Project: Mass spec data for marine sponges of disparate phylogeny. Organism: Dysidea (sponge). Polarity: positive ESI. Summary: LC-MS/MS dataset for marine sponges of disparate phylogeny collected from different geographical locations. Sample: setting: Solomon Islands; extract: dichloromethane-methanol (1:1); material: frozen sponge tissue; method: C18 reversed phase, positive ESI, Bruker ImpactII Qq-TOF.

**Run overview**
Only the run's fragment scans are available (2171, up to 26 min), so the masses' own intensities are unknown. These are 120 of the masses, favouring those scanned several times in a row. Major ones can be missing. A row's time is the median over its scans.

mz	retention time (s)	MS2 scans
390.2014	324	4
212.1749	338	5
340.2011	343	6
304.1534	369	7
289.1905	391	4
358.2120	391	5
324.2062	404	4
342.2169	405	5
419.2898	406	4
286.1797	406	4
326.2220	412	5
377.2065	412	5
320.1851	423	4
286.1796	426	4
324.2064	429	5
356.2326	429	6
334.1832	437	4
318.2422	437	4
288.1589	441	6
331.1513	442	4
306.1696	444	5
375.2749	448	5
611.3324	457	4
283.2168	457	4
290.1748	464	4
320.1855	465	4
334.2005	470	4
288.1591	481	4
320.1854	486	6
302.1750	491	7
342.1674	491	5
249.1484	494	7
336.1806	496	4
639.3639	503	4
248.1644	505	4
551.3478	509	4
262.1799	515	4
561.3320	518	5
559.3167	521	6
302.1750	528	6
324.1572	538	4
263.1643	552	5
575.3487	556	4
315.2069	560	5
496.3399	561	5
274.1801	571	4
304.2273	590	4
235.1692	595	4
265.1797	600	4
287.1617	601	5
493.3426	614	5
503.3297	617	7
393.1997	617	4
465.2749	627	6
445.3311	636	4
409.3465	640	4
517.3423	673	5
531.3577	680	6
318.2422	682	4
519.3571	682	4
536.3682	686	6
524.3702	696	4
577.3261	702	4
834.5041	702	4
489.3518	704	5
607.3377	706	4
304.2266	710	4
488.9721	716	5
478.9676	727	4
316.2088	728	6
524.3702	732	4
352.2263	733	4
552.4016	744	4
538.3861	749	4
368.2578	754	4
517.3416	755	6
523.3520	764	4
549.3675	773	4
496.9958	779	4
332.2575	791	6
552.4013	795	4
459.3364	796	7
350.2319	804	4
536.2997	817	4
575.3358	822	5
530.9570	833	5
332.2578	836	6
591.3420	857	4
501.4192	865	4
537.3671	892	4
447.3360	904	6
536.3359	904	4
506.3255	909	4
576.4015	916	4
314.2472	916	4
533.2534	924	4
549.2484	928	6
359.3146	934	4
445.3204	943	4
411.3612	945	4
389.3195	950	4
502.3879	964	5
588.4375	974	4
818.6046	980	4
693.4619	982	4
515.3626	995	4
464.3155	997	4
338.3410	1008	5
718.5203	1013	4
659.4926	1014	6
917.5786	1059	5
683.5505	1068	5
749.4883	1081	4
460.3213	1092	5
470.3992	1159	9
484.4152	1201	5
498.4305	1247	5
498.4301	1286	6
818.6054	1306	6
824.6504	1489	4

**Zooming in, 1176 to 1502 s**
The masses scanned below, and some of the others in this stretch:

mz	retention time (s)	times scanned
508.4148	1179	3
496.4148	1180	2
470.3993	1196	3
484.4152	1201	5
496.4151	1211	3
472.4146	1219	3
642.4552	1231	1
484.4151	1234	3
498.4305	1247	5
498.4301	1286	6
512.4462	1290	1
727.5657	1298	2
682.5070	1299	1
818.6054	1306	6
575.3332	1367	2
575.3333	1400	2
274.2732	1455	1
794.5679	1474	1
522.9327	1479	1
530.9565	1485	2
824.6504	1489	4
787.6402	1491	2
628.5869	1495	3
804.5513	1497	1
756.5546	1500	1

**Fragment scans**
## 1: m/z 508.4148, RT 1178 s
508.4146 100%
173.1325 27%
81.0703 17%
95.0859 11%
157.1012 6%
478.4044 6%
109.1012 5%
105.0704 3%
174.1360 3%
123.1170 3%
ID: Mass differences fit CH2O to 478.4044. Ranked ion formulas (unconfirmed): C34H54NO2+ 0.84. Assuming C34H54NO2+: assigned ions: 478.4044 C33H52NO+, 173.1325 C13H17+, 157.1012 C12H13+, 123.1170 C9H15+, 109.1012 C8H13+, 105.0704 C8H9+, 95.0859 C7H11+, 81.0703 C6H9+. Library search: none.

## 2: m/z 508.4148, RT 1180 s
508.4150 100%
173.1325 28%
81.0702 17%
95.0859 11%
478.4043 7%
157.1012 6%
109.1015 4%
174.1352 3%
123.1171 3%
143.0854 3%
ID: Mass differences fit CH2O to 478.4043. Ranked ion formulas (unconfirmed): C34H54NO2+ 0.84. Assuming C34H54NO2+: fragments: 478.4043 C33H52NO+, 173.1325 C13H17+, 157.1012 C12H13+, 143.0854 C11H11+, 123.1171 C9H15+, 109.1015 C8H13+, 95.0859 C7H11+, 81.0702 C6H9+. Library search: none.

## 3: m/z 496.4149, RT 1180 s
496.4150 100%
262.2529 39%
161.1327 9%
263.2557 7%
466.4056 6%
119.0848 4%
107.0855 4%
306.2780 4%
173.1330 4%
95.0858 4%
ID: Mass differences fit CH2O to 466.4056. Ranked ion formulas (unconfirmed): C33H54NO2+ 0.75. Assuming C33H54NO2+: peaks explained: 466.4056 C32H52NO+, 306.2780 C20H36NO+, 262.2529 C18H32N+, 173.1330 C13H17+, 161.1327 C12H17+, 119.0848 C9H11+, 107.0855 C8H11+, 95.0858 C7H11+. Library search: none.

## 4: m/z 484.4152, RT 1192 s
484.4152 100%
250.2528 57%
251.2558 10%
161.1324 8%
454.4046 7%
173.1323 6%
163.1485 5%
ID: Mass differences fit CH2O to 454.4046. Ranked ion formulas (unconfirmed): C32H54NO2+ 0.67. If right, neutral C32H53NO2, [M+H]+. Assuming C32H54NO2+: fragments: 454.4046 C31H52NO+, 250.2528 C17H32N+, 173.1323 C13H17+, 163.1485 C12H19+, 161.1324 C12H17+. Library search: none.

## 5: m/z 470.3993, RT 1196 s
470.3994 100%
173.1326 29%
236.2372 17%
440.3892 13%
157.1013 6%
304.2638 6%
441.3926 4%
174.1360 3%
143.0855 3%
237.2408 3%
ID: Mass differences fit CH2O to 440.3892. Ranked ion formulas (unconfirmed): C31H52NO2+ 0.67. If right, neutral C31H51NO2, [M+H]+. Assuming C31H52NO2+: fragments: 440.3892 C30H50NO+, 304.2638 C20H34NO+, 236.2372 C16H30N+, 173.1326 C13H17+, 157.1013 C12H13+, 143.0855 C11H11+. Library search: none.

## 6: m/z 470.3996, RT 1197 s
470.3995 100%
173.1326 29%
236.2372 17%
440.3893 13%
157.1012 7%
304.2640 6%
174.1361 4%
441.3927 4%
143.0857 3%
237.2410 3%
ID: Mass differences fit CH2O to 440.3893. Ranked ion formulas (unconfirmed): C31H52NO2+ 0.54. If right, neutral C31H51NO2, [M+H]+. Assuming C31H52NO2+: assigned product ions: 440.3893 C30H50NO+, 304.2640 C20H34NO+, 236.2372 C16H30N+, 173.1326 C13H17+, 157.1012 C12H13+, 143.0857 C11H11+. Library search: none.

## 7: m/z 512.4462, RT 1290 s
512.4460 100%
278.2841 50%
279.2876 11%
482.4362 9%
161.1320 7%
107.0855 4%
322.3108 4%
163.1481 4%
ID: Mass differences fit CH2O to 482.4362. Ranked ion formulas (unconfirmed): C34H58NO2+ 0.76. If right, neutral C34H57NO2, [M+H]+. Assuming C34H58NO2+: fragments: 482.4362 C33H56NO+, 322.3108 C21H40NO+, 278.2841 C19H36N+, 163.1481 C12H19+, 161.1320 C12H17+, 107.0855 C8H11+. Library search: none.

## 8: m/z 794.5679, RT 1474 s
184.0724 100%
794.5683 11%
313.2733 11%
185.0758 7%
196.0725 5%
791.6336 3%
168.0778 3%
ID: The ion is C45H81NO8P+. Confidence 1.00. Likely class: Glycerophospholipids.
Fragment ions:
m/z 794.5683 C45H81NO8P+ (precursor)
m/z 313.2733 C19H37O3+
m/z 196.0725 C6H15NO4P+
m/z 184.0724 C5H15NO4P+

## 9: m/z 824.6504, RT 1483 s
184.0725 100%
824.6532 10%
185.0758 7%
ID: Level 3: PC O-40:4 | C48H90NO7P | [M+H]+. Only the total of carbons and double bonds is known.
Fragment ions:
m/z 824.6532 C48H91NO7P+ (precursor)
m/z 184.0725 C5H15NO4P+

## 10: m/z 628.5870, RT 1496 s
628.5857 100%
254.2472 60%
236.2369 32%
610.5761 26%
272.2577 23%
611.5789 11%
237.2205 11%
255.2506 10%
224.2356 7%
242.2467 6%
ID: Ion C38H78NO5+, likely [M+H]+ of C38H77NO5; structure open. Confidence 0.99.
Fragment ions:
m/z 628.5857 C38H78NO5+ (precursor)
m/z 610.5761 C38H76NO4+
m/z 272.2577 C16H34NO2+
m/z 254.2472 C16H32NO+
m/z 237.2205 C16H29O+
m/z 236.2369 C16H30N+

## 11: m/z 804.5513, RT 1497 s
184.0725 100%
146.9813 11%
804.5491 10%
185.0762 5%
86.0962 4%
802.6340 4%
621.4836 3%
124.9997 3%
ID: [M+H]+ of PC 38:7, C46H78NO8P. Confidence 0.94.
Fragment ions:
m/z 804.5491 C46H79NO8P+ (precursor)
m/z 184.0725 C5H15NO4P+
m/z 86.0962 C5H12N+

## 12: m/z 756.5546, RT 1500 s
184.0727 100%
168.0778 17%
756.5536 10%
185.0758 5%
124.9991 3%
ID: phosphatidylcholine; PC 34:3; C42H78NO8P; [M+H]+. Only the total of carbons and double bonds is known.
Fragment ions:
m/z 756.5536 C42H79NO8P+ (precursor)
m/z 184.0727 C5H15NO4P+
m/z 168.0778 C5H15NO3P+

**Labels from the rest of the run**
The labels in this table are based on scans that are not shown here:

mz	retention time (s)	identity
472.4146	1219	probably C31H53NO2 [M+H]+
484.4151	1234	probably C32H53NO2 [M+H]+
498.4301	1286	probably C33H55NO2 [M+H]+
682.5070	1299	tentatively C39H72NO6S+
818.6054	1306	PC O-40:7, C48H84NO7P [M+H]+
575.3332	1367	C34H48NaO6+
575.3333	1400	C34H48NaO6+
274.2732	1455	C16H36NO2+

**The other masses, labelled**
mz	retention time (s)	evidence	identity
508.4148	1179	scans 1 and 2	unknown
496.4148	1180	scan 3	unknown
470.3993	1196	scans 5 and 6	unknown
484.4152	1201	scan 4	unknown
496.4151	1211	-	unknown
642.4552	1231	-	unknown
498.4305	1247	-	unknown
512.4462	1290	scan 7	unknown
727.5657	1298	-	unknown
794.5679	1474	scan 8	C45H81NO8P+
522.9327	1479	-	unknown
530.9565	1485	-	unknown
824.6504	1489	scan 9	PC O-40:4, C48H90NO7P [M+H]+
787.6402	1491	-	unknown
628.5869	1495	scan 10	probably C38H77NO5 [M+H]+
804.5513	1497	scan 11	PC 38:7, C46H78NO8P [M+H]+
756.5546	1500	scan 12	PC 34:3, C42H78NO8P [M+H]+